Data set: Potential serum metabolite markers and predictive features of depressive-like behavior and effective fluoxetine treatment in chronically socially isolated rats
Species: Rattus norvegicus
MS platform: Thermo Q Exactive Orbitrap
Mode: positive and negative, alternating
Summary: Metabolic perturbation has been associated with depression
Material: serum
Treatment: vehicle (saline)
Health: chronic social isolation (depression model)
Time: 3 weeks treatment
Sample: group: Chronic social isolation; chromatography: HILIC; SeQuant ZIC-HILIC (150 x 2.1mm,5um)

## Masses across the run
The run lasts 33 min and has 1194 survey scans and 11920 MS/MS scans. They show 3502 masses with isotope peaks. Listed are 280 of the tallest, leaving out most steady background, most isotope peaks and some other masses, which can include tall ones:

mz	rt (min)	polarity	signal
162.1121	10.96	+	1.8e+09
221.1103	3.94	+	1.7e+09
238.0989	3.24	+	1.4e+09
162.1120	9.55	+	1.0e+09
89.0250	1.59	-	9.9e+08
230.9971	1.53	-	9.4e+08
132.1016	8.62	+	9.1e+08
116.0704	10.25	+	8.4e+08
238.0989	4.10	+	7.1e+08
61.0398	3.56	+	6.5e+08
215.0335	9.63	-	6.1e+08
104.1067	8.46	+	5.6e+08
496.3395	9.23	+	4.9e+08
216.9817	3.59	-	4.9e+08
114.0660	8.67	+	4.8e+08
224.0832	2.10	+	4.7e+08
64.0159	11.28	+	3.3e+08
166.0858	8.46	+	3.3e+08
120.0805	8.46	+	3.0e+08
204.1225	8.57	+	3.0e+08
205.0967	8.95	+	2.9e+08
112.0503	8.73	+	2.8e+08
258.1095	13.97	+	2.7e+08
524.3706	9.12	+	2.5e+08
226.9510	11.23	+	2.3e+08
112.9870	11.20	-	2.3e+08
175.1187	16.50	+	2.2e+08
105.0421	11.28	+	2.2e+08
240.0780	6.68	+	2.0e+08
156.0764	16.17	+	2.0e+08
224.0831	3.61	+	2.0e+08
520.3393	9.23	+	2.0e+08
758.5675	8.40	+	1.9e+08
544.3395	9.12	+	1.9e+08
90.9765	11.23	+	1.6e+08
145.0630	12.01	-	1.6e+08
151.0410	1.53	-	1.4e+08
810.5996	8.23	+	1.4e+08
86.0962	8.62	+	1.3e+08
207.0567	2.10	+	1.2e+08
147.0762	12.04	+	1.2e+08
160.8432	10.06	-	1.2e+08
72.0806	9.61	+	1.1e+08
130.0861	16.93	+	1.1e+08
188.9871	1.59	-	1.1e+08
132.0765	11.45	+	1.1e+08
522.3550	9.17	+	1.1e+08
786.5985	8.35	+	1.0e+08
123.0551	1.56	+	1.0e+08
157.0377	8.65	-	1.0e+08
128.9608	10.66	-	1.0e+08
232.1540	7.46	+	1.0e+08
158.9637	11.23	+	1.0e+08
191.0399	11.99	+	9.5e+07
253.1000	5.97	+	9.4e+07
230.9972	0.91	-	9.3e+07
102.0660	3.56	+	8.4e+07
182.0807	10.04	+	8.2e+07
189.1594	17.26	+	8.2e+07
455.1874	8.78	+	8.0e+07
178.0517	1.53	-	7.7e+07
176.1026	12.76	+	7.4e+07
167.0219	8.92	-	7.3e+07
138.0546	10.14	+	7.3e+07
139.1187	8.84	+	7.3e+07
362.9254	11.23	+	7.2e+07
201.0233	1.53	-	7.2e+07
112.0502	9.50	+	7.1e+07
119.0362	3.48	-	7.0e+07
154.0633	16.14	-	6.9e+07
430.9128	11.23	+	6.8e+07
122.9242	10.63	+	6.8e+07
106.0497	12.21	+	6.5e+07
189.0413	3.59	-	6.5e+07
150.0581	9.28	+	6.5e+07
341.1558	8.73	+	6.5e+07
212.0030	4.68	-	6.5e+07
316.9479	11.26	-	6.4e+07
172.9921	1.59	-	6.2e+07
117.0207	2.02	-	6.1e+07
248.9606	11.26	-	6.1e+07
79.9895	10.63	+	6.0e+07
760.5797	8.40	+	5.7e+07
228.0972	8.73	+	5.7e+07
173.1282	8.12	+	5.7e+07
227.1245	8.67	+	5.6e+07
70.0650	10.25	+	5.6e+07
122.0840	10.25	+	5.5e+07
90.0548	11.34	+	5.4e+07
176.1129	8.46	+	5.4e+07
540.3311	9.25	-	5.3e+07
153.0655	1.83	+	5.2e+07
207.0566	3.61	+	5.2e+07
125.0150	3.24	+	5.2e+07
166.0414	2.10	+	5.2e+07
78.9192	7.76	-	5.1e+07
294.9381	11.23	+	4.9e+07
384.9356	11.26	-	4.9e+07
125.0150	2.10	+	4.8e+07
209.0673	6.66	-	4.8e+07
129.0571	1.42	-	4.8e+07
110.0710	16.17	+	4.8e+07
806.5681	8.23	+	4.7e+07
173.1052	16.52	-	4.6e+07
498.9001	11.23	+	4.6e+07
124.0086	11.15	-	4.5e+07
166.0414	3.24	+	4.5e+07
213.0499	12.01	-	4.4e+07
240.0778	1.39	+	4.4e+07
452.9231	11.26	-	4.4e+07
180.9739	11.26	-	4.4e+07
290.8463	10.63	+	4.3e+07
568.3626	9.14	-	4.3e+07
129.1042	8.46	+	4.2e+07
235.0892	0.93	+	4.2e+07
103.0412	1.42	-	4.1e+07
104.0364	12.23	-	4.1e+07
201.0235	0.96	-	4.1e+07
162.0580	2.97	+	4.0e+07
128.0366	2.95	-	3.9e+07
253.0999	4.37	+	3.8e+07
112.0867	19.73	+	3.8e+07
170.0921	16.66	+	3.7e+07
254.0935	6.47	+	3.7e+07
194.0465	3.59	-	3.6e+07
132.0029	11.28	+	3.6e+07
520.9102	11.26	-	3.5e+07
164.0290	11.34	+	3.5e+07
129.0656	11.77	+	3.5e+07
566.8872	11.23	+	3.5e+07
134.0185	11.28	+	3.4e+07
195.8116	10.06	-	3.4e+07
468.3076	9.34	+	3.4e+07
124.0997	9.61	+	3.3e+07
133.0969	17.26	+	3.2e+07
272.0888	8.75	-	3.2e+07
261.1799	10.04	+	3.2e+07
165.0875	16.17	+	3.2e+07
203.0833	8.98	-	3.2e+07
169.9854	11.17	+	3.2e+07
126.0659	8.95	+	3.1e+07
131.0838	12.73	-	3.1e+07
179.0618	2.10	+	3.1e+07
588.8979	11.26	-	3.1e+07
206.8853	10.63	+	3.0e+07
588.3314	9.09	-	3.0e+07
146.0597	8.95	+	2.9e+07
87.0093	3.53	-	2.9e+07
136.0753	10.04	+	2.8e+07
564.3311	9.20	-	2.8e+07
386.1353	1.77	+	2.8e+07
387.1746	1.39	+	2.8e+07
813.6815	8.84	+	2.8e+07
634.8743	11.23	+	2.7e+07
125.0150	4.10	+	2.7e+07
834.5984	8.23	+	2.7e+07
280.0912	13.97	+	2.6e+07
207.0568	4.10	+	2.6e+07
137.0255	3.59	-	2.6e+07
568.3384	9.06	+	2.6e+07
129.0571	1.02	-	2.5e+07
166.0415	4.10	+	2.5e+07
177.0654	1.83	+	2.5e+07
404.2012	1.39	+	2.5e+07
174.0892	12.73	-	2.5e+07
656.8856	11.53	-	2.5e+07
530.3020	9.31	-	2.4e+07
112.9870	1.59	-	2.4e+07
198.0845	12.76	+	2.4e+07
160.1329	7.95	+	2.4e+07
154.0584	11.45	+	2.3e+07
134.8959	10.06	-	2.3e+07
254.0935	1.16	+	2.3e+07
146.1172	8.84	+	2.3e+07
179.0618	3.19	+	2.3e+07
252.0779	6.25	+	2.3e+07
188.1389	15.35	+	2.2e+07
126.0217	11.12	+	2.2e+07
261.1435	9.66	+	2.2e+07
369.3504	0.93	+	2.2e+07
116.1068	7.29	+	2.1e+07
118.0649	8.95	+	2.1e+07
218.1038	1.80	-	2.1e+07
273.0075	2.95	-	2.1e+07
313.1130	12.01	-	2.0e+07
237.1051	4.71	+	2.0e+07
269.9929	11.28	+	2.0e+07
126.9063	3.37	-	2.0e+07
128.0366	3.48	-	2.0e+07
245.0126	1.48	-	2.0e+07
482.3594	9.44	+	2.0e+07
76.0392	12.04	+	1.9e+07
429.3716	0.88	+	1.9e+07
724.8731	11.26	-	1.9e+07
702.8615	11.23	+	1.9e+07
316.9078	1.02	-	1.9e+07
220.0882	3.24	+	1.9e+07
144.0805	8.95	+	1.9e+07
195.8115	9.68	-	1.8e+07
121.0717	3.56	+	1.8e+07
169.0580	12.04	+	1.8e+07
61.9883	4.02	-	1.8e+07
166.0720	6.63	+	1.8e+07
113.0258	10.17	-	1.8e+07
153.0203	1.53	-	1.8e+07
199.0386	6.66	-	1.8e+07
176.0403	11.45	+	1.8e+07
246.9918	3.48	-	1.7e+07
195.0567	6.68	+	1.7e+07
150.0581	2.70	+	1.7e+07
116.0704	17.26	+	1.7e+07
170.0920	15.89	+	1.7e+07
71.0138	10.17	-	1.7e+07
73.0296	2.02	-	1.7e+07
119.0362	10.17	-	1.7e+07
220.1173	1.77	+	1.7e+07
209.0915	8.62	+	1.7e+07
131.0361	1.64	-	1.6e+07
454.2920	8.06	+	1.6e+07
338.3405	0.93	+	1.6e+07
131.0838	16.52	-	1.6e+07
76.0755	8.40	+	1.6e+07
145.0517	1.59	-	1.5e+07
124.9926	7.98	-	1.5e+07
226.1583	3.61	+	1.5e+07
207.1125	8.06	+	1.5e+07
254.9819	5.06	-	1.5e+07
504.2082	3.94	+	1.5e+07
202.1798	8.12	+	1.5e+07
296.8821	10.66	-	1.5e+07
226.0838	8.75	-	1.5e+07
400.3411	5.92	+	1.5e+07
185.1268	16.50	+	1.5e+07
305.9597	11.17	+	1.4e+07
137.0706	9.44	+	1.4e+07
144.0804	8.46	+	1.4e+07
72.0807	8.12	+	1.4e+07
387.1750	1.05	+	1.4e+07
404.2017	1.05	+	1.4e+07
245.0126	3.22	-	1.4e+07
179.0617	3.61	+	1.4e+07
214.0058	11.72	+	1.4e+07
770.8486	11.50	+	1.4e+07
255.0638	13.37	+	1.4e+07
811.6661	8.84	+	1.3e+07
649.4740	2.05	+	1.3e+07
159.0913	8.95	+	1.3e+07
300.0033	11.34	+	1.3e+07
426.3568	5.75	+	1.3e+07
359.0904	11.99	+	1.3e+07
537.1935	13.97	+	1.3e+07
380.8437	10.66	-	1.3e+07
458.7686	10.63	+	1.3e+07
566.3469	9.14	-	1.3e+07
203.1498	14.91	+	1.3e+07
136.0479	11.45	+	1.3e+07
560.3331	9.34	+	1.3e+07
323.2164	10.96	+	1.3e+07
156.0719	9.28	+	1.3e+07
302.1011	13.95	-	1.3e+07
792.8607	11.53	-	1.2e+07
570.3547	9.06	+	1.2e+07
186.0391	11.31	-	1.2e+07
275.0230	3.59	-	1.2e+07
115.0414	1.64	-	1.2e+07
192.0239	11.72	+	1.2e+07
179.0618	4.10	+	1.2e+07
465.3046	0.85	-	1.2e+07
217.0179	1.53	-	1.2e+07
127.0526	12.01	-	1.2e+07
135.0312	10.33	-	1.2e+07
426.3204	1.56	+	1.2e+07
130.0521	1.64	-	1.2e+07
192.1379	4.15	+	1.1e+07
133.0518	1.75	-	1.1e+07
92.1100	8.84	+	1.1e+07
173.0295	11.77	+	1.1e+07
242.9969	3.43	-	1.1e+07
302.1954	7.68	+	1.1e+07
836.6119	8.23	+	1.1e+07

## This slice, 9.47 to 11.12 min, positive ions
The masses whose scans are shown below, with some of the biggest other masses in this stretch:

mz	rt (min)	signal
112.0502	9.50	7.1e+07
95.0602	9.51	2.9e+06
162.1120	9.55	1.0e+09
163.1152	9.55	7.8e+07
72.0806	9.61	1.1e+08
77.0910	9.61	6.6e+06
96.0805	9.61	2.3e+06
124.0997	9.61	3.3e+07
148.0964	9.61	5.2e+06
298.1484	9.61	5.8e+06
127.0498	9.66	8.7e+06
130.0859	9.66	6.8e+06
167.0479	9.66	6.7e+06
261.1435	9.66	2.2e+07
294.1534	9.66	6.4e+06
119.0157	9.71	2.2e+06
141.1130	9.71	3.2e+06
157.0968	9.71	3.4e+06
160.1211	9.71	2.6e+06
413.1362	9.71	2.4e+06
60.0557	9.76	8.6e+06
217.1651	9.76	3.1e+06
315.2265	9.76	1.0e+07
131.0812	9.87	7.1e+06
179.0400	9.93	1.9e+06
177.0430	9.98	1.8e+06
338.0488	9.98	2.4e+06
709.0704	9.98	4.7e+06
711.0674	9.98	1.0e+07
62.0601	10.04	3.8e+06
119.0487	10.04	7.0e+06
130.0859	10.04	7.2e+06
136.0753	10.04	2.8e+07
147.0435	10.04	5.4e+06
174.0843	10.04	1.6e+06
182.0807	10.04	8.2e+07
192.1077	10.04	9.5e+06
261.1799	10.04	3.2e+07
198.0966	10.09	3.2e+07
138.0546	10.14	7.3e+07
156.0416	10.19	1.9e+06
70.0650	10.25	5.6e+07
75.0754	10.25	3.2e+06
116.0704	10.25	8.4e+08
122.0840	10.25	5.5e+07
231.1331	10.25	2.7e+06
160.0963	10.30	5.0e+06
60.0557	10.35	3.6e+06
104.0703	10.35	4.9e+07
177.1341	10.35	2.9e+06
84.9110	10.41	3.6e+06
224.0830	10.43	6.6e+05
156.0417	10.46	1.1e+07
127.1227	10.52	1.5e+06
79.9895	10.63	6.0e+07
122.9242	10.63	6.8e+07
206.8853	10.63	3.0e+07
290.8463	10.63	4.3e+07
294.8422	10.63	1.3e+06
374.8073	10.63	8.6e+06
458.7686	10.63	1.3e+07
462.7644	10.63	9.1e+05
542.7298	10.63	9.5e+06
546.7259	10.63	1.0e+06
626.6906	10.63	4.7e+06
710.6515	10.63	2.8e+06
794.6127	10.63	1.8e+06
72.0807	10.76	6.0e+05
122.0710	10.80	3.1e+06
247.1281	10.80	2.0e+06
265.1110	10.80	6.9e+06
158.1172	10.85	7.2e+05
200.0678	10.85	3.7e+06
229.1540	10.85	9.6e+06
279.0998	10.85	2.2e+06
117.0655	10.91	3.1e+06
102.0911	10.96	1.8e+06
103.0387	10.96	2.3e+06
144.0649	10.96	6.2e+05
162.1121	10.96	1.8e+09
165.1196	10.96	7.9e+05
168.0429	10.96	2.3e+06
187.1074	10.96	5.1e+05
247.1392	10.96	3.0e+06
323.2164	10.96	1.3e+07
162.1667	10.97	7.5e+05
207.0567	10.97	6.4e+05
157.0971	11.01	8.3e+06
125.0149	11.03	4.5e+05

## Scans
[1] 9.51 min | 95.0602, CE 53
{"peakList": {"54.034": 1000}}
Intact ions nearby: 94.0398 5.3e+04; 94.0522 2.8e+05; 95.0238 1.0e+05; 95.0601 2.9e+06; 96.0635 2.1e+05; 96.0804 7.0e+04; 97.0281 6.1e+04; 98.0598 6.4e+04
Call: Ion formula C5H7N2+; adduct and structure open.

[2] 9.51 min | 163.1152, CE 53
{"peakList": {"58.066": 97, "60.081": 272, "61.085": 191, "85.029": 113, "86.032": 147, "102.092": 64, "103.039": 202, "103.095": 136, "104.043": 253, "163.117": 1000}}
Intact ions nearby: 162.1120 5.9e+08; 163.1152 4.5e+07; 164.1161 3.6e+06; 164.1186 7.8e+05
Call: Ion formula C7H16NO3+; adduct and structure open. Likely class: Organonitrogen compounds. The selected precursor is its M+1 isotope peak.

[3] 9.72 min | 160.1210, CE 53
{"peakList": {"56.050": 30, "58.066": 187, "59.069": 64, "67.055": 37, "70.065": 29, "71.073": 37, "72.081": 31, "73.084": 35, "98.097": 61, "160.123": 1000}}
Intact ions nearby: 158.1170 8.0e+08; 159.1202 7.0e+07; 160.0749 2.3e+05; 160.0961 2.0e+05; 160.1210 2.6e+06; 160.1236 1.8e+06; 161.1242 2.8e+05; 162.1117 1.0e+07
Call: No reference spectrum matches. Formula: undetermined.

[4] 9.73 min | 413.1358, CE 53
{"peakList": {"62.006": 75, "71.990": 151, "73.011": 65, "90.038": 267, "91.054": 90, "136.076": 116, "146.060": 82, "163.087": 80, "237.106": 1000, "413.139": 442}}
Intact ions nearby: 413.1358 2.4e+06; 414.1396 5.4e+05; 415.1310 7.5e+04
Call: Assigned product ions: 237.106 C12H17N2OS+, 146.060 C9H8NO+, 136.076 C8H10NO+, 91.054 C7H7+, 90.038 C3H8NS+, 71.990 C2H2NS+. C18H25N2O7S+; most likely C18H24N2O7S as [M+H]+. No structure assigned. Likely class: Organooxygen compounds.
Possible structures for C18H24N2O7S [M+H]+ (probability):
  Cc1ccc(OC2OC(C(=O)O)C(O)C(O)C2O)c(C)c1NC1=NCCCS1: 0.44
  Cc1cc(OC2OC(C(=O)O)C(O)C(O)C2O)cc(C)c1NC1=NCCCS1: 0.28
  other: 0.28

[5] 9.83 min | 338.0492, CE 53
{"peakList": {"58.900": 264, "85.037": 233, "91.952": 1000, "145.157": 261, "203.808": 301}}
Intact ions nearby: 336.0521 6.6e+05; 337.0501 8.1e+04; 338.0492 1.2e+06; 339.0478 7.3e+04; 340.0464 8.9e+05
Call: Likely inorganic or metal-containing ion.

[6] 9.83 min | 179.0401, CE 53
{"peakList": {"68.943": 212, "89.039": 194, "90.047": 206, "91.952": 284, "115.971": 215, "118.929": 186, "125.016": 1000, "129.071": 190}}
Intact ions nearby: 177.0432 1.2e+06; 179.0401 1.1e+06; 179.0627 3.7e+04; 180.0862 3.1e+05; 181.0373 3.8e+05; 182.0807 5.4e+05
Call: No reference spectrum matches. Formula: undetermined.

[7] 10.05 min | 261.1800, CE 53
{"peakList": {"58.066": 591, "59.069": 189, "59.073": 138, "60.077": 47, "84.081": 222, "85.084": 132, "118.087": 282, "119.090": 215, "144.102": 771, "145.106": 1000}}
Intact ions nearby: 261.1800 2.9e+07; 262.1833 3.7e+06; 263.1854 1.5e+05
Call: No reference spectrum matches. Formula: undetermined.

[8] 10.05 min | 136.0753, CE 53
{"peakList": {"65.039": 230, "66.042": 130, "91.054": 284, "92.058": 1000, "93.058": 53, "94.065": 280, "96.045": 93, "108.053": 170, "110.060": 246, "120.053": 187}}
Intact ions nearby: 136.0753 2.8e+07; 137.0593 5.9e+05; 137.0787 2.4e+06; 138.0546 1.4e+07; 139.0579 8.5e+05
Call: Ion formula C8H10NO+; adduct and structure open. Much of the strong signal is not assigned to this ion.

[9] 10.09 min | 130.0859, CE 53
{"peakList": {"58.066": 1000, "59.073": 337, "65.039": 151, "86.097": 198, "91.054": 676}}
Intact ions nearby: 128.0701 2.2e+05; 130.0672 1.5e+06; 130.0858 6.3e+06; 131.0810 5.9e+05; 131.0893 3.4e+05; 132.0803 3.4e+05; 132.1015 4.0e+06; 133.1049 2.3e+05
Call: Fragments: 86.097 C5H12N+, 58.066 C3H8N+. Tentatively 2-(trimethylazaniumyl)prop-2-enoate, C=C(C(=O)[O-])[N+](C)(C)C (C6H12NO2, [M]+).
Possible structures (probability):
  2-(trimethylazaniumyl)prop-2-enoate, C=C(C(=O)[O-])[N+](C)(C)C as [M]+: 0.56
  trimethyl(prop-2-enoyloxy)azanium, C=CC(=O)O[N+](C)(C)C as [M]+: 0.07
  other: 0.37

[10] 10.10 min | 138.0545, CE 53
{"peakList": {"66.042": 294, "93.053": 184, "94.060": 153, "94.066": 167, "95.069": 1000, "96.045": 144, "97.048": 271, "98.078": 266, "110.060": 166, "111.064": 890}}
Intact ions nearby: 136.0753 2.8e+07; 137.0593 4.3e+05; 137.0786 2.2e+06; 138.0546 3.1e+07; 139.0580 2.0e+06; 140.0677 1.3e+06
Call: Ion formula C7H8NO2+; adduct and structure open. Much of the strong signal is not assigned to this ion.

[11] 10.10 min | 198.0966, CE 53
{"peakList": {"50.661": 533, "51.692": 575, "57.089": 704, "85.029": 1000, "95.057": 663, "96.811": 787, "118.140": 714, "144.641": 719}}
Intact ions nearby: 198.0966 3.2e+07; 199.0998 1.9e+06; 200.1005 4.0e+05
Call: Ion formula probably C6H16NO6+. Much of the strong signal is not assigned to this ion.

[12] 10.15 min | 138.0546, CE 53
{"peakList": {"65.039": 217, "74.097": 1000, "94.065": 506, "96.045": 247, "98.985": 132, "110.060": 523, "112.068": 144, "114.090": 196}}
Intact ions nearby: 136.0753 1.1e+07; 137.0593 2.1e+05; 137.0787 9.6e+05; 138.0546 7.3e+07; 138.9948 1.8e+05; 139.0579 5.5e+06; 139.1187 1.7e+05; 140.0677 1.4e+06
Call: Assigned product ions: 110.060 C6H8NO+, 94.065 C6H8N+. Ion formula C7H8NO2+; adduct and structure open. Likely class: Pyridines and derivatives.

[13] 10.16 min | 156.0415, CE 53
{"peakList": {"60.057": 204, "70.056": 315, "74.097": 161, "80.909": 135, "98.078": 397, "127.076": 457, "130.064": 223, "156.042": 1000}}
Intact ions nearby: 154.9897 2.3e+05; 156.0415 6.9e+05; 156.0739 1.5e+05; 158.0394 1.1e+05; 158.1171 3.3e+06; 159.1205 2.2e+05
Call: Ion formula C5H11KNO2+; adduct and structure open. This scan alone may not settle the call. Much of the strong signal is not assigned to this ion.

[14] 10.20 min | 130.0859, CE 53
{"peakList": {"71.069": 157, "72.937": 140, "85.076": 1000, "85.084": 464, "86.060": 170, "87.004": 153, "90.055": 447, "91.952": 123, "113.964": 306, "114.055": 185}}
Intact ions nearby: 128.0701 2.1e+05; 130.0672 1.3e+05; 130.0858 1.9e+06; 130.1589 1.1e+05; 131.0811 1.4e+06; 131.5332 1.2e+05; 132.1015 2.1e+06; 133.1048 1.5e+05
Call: Ion formula probably C6H12NO2+. Much of the strong signal is not assigned to this ion.

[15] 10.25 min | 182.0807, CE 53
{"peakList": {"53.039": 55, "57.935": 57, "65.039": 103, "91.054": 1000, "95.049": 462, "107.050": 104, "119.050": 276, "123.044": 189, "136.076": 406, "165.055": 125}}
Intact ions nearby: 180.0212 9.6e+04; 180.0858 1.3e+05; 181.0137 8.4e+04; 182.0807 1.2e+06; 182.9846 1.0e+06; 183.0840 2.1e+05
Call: [M+H]+ of C9H11NO3, probably Tyrosine, NC(Cc1ccc(O)cc1)C(=O)O. Likely class: Carboxylic acids and derivatives.
Possible structures for C9H11NO3 [M+H]+ (probability):
  Tyrosine, NC(Cc1ccc(O)cc1)C(=O)O: 0.88
  other: 0.12

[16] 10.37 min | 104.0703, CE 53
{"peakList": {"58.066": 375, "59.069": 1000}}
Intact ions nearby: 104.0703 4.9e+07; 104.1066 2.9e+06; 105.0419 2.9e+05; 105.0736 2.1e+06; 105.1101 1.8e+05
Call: C4H10NO2+; most likely C4H9NO2 as [M+H]+. No structure assigned. Much of the strong signal is not assigned to this ion.

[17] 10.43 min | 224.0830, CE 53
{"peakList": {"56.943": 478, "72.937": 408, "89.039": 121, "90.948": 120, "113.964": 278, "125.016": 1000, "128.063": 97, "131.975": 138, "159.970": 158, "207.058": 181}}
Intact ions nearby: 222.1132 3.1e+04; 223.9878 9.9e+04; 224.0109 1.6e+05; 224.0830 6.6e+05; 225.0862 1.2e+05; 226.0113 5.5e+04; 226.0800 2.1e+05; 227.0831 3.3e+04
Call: Ion formula C12H15ClNO+; adduct and structure open. Much of the strong signal is not assigned to this ion.

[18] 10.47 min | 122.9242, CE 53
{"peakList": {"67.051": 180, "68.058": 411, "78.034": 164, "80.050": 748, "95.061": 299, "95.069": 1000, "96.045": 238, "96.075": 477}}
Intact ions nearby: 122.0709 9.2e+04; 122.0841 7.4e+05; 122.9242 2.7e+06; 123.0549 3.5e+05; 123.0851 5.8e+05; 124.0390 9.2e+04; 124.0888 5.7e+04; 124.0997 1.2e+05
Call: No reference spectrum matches. Formula: undetermined.

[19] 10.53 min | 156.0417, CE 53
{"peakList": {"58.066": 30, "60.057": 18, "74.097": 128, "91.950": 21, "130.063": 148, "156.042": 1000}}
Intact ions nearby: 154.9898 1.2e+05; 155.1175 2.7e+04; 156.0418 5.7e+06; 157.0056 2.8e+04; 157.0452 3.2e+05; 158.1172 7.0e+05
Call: Ion formula C5H11KNO2+; adduct and structure open. This scan alone may not settle the call.

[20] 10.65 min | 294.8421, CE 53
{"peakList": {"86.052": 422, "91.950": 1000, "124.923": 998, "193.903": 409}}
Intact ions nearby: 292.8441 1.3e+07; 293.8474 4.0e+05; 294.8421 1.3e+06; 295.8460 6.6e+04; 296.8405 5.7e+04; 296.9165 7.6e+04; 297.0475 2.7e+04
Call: Likely inorganic or metal-containing ion.

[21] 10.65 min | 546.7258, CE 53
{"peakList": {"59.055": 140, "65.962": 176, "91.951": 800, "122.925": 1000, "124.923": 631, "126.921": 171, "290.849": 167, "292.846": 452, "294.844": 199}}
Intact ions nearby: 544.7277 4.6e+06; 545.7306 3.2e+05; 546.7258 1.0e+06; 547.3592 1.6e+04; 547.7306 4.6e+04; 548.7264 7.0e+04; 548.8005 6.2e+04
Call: Likely inorganic or metal-containing ion.

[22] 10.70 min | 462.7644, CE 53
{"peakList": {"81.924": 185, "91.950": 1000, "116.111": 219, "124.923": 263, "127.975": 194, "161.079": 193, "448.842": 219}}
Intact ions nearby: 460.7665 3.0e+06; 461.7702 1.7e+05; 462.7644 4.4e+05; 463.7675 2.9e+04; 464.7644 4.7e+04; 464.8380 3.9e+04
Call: Likely inorganic or metal-containing ion.

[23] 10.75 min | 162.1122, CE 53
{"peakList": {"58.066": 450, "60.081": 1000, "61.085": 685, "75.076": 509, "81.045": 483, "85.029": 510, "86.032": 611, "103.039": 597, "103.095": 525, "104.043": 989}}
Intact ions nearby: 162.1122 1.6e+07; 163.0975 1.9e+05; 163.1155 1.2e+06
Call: Assigned ions: 103.039 C4H7O3+, 85.029 C4H5O2+, 60.081 C3H10N+. Ion formula C7H16NO3+; adduct and structure open. Much of the strong signal is not assigned to this ion.

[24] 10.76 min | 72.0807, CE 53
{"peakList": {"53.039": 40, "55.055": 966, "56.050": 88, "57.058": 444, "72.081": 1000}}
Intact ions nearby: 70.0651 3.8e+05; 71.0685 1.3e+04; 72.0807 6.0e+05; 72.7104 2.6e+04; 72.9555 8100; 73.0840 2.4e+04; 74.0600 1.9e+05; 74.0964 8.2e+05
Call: Ion formula C4H10N+; adduct and structure open. Possibly formed in the source.

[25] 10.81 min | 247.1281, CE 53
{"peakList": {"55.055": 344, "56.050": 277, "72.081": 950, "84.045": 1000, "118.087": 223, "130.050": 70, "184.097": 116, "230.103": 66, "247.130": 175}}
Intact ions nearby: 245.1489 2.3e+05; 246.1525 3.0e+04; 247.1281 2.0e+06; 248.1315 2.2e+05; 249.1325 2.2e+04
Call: Fragment formulas: 84.045 C4H6NO+, 72.081 C4H10N+, 56.050 C3H6N+, 55.055 C4H7+. [M+H]+ of C10H18N2O5, probably gamma-glutamylvaline, CC(C)C(NC(=O)CCC(N)C(=O)O)C(=O)O. Likely class: Carboxylic acids and derivatives.
Possible structures for C10H18N2O5 [M+H]+ (probability):
  gamma-glutamylvaline, CC(C)C(NC(=O)CCC(N)C(=O)O)C(=O)O: 0.70
  2-amino-5-[[(1S)-1-carboxybutyl]amino]-5-oxopentanoic acid, CCCC(NC(=O)CCC(N)C(=O)O)C(=O)O: 0.04
  other: 0.26

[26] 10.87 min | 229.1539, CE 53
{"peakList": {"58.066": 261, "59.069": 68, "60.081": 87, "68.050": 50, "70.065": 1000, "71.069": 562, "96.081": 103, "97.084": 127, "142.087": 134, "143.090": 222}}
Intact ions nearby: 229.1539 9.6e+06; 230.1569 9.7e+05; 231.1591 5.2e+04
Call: [M]+ of C11H21N2O3, probably Tmap, CC(C(=O)N1CCCC1C(=O)[O-])[N+](C)(C)C. Likely class: Carboxylic acids and derivatives.
Possible structures for C11H20N2O3 [M]+ (probability):
  Tmap, CC(C(=O)N1CCCC1C(=O)[O-])[N+](C)(C)C: 0.75
  other: 0.25

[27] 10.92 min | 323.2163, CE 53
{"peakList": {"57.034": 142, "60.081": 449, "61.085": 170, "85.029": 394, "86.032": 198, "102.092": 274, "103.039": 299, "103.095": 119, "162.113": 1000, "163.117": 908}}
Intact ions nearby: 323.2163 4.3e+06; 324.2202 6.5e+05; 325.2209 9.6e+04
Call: Ion formula probably C14H31N2O6+. This scan alone may not settle the call.

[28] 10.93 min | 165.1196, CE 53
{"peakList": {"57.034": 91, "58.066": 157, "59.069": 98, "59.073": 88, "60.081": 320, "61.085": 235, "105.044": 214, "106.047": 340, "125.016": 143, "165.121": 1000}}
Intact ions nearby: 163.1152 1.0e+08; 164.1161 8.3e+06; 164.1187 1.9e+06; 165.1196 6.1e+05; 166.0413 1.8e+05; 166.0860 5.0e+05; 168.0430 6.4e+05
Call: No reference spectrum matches. Formula: undetermined. Neutral losses: C3H9N to 106.047.

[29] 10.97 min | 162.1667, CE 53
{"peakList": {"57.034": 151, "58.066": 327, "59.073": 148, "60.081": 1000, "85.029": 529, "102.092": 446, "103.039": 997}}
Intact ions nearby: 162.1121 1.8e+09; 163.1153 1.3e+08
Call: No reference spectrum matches. Formula: undetermined. The spectrum may be mixed.

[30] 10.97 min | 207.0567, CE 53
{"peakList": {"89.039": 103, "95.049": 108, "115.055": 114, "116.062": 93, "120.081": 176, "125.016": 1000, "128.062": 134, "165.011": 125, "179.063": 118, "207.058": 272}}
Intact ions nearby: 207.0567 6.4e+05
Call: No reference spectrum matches. Candidate ion formulas, none certain: C12H12ClO+, score 0.79. Neutral losses: CO to 179.063, C3H6 to 165.011.

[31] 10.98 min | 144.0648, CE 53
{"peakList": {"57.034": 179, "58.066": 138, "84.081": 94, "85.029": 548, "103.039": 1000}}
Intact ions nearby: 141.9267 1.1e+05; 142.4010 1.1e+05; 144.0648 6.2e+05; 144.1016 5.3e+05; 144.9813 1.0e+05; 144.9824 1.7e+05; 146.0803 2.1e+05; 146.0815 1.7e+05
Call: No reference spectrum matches. Candidate ion formulas, none certain: C6H10NO3+, score 0.63. Neutral losses: C3H2O3 to 58.066.

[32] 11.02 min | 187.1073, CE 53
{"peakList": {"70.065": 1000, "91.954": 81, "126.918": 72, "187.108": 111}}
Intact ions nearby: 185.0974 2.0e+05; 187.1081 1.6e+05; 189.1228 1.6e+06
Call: C8H15N2O3+; most likely C8H14N2O3 as [M+H]+. No structure assigned.
Possible structures for C8H14N2O3 [M+H]+ (probability):
  Alanyl-proline, CC(N)C(=O)N1CCCC1C(=O)O: 0.10
  Methyl prolylglycinate, COC(=O)CNC(=O)C1CCCN1: 0.06
  other: 0.84

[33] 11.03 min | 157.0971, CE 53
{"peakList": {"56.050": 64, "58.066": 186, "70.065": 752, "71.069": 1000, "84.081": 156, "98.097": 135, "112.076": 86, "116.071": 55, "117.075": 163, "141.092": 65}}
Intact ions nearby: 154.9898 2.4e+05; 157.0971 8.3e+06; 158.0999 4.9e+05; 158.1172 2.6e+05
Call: Fragment formulas: 98.097 C6H12N+, 84.081 C5H10N+, 70.065 C4H8N+, 58.066 C3H8N+. Ion formula C7H13N2O2+; adduct and structure open.

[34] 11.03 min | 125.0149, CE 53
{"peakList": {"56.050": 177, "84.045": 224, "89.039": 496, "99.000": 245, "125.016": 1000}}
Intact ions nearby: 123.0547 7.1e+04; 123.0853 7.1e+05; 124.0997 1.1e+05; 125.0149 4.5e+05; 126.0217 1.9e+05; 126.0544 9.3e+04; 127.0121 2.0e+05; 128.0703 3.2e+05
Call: Ion formula probably C7H6Cl+. This scan alone may not settle the call.

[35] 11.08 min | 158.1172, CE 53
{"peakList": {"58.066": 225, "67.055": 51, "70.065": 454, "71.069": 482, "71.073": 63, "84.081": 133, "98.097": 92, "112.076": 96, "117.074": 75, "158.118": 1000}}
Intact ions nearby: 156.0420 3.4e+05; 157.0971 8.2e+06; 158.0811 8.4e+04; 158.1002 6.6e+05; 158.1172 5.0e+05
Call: Assigned ions: 84.081 C5H10N+, 70.065 C4H8N+, 58.066 C3H8N+. Ion formula C8H16NO2+; adduct and structure open. The spectrum may be mixed.

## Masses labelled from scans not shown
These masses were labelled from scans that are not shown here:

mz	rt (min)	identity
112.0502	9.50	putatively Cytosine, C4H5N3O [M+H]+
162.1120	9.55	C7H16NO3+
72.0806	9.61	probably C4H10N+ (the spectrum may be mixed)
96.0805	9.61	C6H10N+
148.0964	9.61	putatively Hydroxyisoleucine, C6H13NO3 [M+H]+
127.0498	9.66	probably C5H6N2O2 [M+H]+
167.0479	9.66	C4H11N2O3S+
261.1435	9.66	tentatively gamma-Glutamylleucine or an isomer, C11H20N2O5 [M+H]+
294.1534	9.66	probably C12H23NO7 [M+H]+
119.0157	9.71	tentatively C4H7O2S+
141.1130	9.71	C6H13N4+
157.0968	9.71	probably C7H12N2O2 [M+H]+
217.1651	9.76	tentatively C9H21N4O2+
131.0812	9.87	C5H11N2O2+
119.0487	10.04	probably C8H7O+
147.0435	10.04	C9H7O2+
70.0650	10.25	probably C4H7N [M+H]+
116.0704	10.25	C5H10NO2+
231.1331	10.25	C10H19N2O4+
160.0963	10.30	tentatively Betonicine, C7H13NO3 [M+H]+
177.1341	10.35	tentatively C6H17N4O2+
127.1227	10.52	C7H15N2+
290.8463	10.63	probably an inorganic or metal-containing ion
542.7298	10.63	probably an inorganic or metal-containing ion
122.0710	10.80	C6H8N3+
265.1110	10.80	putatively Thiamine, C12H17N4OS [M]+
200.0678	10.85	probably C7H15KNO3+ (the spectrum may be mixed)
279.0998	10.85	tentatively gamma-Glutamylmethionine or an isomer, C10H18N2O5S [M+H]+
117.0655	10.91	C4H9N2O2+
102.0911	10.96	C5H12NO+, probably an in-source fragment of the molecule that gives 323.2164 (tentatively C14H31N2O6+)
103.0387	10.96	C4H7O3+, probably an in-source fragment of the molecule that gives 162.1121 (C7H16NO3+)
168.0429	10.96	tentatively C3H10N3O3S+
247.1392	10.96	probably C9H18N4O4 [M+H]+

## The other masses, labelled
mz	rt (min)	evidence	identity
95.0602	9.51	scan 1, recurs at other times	C5H7N2+ (perhaps background, or a peak's tail)
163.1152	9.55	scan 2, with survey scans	probably an isotope peak of 162.1120
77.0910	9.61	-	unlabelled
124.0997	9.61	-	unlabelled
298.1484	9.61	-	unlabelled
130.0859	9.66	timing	probably [M+H-H2O]+ of the molecule that gives 148.0964 (putatively Hydroxyisoleucine)
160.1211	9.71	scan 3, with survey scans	probably an isotope peak of 158.1171
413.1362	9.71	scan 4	probably C18H24N2O7S [M+H]+
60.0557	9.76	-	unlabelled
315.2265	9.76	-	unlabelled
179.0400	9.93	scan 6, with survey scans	probably an isotope peak of 177.0430
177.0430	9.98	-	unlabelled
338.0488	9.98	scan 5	probably an inorganic or metal-containing ion
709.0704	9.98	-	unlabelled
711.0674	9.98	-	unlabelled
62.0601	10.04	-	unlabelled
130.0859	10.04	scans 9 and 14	tentatively 2-(trimethylazaniumyl)prop-2-enoate, C6H12NO2 [M]+
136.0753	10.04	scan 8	probably C8H10NO+ (the spectrum may be mixed)
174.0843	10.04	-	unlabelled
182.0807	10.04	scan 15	likely Tyrosine, C9H11NO3 [M+H]+
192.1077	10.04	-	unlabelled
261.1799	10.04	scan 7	unlabelled
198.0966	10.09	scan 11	tentatively C6H16NO6+ (the spectrum may be mixed)
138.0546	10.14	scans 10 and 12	probably C7H8NO2+ (the spectrum may be mixed)
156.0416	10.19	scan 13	probably C5H11KNO2+ (the spectrum may be mixed)
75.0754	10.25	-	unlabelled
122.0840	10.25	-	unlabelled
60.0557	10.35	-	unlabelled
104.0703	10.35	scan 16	probably C4H9NO2 [M+H]+ (the spectrum may be mixed)
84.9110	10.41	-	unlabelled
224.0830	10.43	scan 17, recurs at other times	probably C12H15ClNO+ (the spectrum may be mixed) (perhaps background, or a peak's tail)
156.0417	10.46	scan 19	probably C5H11KNO2+
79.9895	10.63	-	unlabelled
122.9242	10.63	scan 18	unlabelled
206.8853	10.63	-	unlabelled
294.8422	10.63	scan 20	probably an inorganic or metal-containing ion
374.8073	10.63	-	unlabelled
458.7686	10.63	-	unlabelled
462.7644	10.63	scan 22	probably an inorganic or metal-containing ion
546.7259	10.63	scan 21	probably an inorganic or metal-containing ion
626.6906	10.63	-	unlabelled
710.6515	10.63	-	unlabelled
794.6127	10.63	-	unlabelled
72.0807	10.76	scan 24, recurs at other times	C4H10N+ (perhaps background, or a peak's tail)
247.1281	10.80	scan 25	likely gamma-glutamylvaline, C10H18N2O5 [M+H]+
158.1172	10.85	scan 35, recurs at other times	C8H16NO2+ (the spectrum may be mixed) (perhaps background, or a peak's tail)
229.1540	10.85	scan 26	likely Tmap, C11H21N2O3 [M]+
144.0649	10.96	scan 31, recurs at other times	unlabelled (perhaps background, or a peak's tail)
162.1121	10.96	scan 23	probably C7H16NO3+ (the spectrum may be mixed)
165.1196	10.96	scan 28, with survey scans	probably an isotope peak of 162.1121
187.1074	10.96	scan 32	probably C8H14N2O3 [M+H]+
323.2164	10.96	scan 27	tentatively C14H31N2O6+
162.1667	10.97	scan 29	unlabelled
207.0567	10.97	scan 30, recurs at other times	unlabelled (perhaps background, or a peak's tail)
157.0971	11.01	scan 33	C7H13N2O2+
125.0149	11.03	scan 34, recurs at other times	tentatively C7H6Cl+ (perhaps background, or a peak's tail)

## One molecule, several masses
- At 9.61 min, 2 masses probably come from one molecule, putatively Hydroxyisoleucine (C6H13NO3): 148.0964 [M+H]+ and 130.0859 [M+H-H2O]+.